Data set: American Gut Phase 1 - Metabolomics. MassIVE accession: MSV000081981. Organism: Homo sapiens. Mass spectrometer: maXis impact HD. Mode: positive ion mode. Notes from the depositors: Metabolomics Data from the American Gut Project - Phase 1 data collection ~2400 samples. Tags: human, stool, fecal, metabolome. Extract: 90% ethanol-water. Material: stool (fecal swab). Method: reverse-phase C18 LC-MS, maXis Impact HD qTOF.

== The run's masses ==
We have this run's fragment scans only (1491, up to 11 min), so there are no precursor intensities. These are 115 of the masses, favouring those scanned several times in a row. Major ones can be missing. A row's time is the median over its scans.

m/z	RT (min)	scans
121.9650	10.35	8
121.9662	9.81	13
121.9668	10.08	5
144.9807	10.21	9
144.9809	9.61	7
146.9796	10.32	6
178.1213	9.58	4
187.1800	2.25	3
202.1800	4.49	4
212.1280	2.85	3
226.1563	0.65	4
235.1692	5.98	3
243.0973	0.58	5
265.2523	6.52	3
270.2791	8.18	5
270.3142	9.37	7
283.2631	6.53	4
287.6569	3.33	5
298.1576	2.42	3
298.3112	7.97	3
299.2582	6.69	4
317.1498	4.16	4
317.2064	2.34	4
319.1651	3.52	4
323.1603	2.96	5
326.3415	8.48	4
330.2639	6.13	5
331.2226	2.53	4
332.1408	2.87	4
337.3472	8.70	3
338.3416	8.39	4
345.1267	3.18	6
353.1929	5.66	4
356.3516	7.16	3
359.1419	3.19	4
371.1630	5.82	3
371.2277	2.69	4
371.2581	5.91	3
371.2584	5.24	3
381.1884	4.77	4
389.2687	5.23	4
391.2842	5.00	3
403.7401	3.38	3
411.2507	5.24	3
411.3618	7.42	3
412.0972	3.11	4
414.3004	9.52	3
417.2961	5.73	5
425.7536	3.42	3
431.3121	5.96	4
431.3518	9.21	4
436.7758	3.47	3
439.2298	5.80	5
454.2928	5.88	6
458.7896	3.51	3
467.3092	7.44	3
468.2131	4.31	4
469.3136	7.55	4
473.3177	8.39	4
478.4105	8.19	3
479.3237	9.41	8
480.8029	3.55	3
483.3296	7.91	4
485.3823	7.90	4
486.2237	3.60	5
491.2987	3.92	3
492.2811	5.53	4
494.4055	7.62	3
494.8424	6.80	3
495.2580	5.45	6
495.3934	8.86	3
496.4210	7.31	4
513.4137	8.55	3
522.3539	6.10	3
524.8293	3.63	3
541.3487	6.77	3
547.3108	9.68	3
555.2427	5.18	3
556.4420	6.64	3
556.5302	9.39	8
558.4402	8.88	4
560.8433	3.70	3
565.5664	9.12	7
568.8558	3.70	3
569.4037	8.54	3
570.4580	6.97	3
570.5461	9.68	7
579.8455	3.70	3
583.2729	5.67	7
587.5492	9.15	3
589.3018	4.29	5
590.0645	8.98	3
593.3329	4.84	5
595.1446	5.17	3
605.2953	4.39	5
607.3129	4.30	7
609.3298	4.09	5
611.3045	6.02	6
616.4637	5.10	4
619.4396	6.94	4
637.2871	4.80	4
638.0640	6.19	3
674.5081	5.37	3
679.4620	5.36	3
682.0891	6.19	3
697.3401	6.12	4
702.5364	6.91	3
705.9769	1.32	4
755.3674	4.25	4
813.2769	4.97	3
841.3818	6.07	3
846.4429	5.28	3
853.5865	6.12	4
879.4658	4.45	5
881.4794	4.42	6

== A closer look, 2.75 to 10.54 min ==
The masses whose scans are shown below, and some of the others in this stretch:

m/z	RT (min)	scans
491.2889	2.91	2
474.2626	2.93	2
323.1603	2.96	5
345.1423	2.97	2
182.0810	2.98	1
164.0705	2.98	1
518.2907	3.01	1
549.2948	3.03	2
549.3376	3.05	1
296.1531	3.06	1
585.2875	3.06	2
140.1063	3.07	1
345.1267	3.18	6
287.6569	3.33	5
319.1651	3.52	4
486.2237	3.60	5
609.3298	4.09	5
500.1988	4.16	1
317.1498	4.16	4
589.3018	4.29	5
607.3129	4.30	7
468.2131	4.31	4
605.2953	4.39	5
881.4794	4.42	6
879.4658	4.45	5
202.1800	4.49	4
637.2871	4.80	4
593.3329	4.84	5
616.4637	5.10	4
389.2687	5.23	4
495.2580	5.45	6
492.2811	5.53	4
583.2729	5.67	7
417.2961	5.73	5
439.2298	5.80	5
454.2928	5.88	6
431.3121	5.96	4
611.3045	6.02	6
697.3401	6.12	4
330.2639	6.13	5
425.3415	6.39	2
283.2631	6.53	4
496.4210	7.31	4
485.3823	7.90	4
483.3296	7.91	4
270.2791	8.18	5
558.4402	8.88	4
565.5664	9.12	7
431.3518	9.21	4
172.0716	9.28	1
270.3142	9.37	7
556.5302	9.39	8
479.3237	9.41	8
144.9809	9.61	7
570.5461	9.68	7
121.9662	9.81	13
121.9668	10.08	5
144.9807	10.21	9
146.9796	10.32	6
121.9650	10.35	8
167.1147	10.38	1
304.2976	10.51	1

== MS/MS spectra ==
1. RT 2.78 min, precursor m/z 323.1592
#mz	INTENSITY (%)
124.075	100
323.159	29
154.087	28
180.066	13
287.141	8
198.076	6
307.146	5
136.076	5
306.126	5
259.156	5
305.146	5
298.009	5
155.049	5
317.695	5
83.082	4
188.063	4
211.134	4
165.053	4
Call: Tentative composition C16H23N2O5+. This scan alone may not settle the call. (p = 0.64).
Annotated peaks: 124.075: C7H10NO+; 136.076: C8H10NO+; 154.087: C8H12NO2+; 155.049: C11H7O+; 165.053: C9H9O3+; 180.066: C9H10NO3+; 198.076: C9H12NO4+; 323.159: precursor

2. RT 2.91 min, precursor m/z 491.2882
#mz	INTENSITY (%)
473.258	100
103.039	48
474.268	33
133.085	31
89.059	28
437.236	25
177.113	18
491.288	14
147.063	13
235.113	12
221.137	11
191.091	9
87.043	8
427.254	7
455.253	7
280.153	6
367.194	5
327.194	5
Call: Small ions: 103.039 C4H7O3+, 89.059 C4H9O2+, 87.043 C4H7O2+. Commonly read as 89.059 (polyethylene glycol unit), though other structures fit.

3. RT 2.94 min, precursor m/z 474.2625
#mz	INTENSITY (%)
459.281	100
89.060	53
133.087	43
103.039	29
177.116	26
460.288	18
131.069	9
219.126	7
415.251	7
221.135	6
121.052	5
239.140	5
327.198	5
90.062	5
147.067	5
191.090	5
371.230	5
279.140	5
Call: Small ions: 103.039 C4H7O3+, 89.060 C4H9O2+. Commonly read as 89.060 (polyethylene glycol unit), though other structures fit.

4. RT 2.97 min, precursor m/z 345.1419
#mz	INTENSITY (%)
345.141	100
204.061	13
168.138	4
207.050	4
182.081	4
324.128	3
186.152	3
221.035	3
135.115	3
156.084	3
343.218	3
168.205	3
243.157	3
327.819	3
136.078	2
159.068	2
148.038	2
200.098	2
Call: Tentative composition C16H22N2NaO5+. Another ion of the same compound would help confirm this.

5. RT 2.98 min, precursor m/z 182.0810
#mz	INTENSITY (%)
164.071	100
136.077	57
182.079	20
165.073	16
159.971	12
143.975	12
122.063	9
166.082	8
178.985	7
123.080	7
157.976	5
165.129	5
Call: Likely formula C9H11NO3 ([M+H]+, ion C9H12NO3+). This scan alone may not settle the call. (p = 0.82).
Annotated peaks: 123.080: C8H11O+ (loss of CHNO2); 164.071: C9H10NO2+ (loss of H2O); 182.079: precursor

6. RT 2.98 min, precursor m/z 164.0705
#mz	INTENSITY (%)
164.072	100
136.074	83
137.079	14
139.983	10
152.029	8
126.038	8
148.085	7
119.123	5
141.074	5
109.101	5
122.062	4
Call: Comes out with scan 5, and together they fit one molecule, C9H11NO3, as [M+H]+ there and [M+H-H2O]+ here. Without that clue: Precursor loses CO to 136.074.

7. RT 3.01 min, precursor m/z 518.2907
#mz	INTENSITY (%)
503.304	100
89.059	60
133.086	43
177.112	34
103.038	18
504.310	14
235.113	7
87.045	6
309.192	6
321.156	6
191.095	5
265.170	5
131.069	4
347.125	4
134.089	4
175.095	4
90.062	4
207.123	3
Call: Small ions: 103.038 C4H7O3+, 89.059 C4H9O2+, 87.045 C4H7O2+. Commonly read as 89.059 (polyethylene glycol unit), though other structures fit.

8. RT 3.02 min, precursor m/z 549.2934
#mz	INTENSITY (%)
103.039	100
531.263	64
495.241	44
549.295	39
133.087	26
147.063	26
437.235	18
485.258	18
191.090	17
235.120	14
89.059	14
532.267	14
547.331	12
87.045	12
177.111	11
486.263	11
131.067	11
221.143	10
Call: Small ions: 103.039 C4H7O3+, 89.059 C4H9O2+.

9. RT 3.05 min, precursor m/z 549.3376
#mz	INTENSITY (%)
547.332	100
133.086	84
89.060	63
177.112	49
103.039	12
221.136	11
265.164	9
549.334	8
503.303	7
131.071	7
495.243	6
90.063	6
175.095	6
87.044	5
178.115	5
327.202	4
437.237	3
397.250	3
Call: Small ions: 103.039 C4H7O3+, 89.060 C4H9O2+. Commonly read as 89.060 (polyethylene glycol unit), though other structures fit.

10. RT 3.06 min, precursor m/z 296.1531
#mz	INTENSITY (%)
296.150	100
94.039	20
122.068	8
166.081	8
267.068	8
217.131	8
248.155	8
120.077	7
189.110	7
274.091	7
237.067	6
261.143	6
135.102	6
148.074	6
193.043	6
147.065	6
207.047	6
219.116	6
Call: Small ions: 135.102 C6H15O3+, 94.039 C4H4N3+.

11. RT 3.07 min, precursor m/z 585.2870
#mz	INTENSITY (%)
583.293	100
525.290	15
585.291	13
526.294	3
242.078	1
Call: Tentative composition C24H50KO13+. Another ion of the same compound would help confirm this. Much of the strong signal is not assigned to this ion.

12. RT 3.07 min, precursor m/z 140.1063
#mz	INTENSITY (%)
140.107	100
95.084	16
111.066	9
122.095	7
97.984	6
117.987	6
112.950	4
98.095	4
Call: Tentative composition C8H14NO+. This scan alone may not settle the call.

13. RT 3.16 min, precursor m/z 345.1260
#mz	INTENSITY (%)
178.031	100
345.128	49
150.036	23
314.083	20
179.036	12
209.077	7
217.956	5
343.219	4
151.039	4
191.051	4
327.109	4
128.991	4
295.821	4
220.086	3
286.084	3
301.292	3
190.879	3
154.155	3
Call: [M+H]+ of C18H20N2O3S, probably CNCCN1C(=O)C(O)C(c2ccc(O)cc2)Sc2ccccc21. (p = 0.74). Class: Benzothiazepines.
Candidates for C18H20N2O3S [M+H]+, with the chance of each: CNCCN1C(=O)C(O)C(c2ccc(O)cc2)Sc2ccccc21 0.74; something else 0.26
Annotated peaks: 150.036: C8H8NS+; 178.031: C9H8NOS+; 191.051: C11H11OS+; 314.083: C17H16NO3S+ (loss of CH5N); 345.128: precursor

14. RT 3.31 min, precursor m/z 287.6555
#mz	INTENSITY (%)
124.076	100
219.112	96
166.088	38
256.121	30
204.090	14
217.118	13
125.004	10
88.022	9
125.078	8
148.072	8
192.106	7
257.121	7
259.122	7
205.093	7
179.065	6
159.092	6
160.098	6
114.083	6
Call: Unassigned.

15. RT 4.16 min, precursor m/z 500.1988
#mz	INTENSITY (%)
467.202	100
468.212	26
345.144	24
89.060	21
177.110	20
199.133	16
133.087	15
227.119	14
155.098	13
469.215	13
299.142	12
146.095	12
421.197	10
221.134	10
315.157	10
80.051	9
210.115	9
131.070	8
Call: Small ions: 131.070 C6H11O3+, 89.060 C4H9O2+. Commonly read as 89.060 (polyethylene glycol unit), though other structures fit.

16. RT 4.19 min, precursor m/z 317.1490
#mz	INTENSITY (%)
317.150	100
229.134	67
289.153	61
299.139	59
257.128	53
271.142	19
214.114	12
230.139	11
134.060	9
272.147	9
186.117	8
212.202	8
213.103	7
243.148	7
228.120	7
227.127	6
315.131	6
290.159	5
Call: Ion formula C17H21N2O4+; adduct and structure open. (p = 1.00). Class: Tetrapyrroles and derivatives.
Annotated peaks: 134.060: C8H8NO+; 213.103: C13H13N2O+; 229.134: C14H17N2O+ (loss of C3H4O3); 243.148: C15H19N2O+ (loss of C2H2O3); 257.128: C15H17N2O2+ (loss of C2H4O2); 271.142: C16H19N2O2+ (loss of CH2O2); 289.153: C16H21N2O3+ (loss of CO); 299.139: C17H19N2O3+ (loss of H2O); 317.150: precursor

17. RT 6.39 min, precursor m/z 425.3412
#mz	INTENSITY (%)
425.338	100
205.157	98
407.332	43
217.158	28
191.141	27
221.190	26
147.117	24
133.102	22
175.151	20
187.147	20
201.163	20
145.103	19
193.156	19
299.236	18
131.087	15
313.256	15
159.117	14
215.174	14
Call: Ion formula C29H45O2+; adduct and structure open.

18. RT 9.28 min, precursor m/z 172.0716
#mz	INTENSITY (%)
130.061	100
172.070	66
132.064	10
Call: Likely formula C6H9N3O3 ([M+H]+, ion C6H10N3O3+). (p = 0.91).
Annotated peaks: 130.061: C4H8N3O2+ (loss of C2H2O); 172.070: precursor

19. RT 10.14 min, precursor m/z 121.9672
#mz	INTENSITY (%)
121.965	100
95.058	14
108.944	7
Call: Likely inorganic or metal-containing ion. This scan alone may not settle the call. (p = 0.73)

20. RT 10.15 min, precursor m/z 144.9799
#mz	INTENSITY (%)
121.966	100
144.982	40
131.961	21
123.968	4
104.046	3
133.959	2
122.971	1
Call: Likely inorganic or metal-containing ion. (p = 0.80)

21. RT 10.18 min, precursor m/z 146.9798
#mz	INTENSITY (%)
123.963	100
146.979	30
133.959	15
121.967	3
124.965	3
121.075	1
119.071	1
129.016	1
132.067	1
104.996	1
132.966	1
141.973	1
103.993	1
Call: Likely inorganic or metal-containing ion. (p = 0.80)

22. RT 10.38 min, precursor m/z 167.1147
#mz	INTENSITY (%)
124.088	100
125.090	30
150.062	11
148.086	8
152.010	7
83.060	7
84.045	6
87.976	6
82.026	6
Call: Unassigned.

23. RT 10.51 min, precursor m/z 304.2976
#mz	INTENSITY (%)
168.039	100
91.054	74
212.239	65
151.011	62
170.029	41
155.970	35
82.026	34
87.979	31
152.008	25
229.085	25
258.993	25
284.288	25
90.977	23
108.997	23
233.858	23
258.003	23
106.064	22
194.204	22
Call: Small ions: 106.064 C7H8N+, 91.054 C7H7+. Commonly read as 91.054 (benzyl or tropylium), though other structures fit.

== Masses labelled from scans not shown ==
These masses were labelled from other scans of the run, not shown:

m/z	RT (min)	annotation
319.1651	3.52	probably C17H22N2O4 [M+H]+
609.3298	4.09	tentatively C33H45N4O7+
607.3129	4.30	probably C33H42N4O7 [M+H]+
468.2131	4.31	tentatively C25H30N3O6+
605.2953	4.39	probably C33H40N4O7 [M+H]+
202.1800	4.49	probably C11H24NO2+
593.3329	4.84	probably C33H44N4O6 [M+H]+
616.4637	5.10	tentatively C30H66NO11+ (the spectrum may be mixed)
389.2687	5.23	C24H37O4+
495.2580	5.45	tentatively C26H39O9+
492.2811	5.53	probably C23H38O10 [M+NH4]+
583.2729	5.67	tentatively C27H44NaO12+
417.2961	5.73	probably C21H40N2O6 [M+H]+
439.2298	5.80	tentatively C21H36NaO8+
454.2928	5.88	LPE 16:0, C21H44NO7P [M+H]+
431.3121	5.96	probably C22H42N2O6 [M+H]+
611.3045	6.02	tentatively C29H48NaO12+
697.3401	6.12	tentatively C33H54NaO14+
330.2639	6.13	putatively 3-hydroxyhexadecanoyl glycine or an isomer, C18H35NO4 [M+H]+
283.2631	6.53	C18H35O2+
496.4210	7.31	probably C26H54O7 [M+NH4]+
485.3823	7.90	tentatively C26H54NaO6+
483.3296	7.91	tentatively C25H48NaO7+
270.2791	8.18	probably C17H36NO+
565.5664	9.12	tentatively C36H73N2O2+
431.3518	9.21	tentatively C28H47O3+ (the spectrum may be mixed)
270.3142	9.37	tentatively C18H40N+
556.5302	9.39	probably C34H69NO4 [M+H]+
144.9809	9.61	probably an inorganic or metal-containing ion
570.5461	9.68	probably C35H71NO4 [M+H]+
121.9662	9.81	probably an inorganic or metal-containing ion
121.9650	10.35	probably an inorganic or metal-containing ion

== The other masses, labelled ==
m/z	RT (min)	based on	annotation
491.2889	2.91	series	probably an ethoxylated polymer, one of a series with steps of C2H4O
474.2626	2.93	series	probably an ethoxylated polymer, one of a series with steps of C2H4O
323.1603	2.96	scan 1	tentatively C16H23N2O5+
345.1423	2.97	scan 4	tentatively C16H22N2NaO5+
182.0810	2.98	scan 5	probably C9H11NO3 [M+H]+
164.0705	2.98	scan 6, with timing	probably [M+H-H2O]+ of the molecule that gives 182.0810 (C9H11NO3)
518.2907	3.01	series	probably an ethoxylated polymer, one of a series with steps of C2H4O
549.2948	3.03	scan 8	no label
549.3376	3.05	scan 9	no label
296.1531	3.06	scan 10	no label
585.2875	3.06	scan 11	tentatively C24H50KO13+ (the spectrum may be mixed)
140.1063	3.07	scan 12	tentatively C8H14NO+
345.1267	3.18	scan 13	likely CNCCN1C(=O)C(O)C(c2ccc(O)cc2)Sc2ccccc21, C18H20N2O3S [M+H]+
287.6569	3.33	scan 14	no label
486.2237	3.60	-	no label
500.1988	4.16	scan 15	no label
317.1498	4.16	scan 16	C17H21N2O4+
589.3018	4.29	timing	probably [M+H-H2O]+ of the molecule that gives 607.3129 (C33H42N4O7)
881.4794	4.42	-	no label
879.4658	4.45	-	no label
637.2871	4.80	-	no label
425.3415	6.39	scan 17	probably C29H45O2+
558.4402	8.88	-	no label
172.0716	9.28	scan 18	probably C6H9N3O3 [M+H]+
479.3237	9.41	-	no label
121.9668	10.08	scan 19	probably an inorganic or metal-containing ion
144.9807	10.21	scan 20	probably an inorganic or metal-containing ion
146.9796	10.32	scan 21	probably an inorganic or metal-containing ion
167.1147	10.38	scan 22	no label
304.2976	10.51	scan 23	no label

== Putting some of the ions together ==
- At 2.98 min, 2 masses probably come from one molecule, C9H11NO3: 182.0810 [M+H]+ and 164.0705 [M+H-H2O]+.
- At 4.30 min, 2 masses probably come from one molecule, C33H42N4O7: 607.3129 [M+H]+ and 589.3018 [M+H-H2O]+.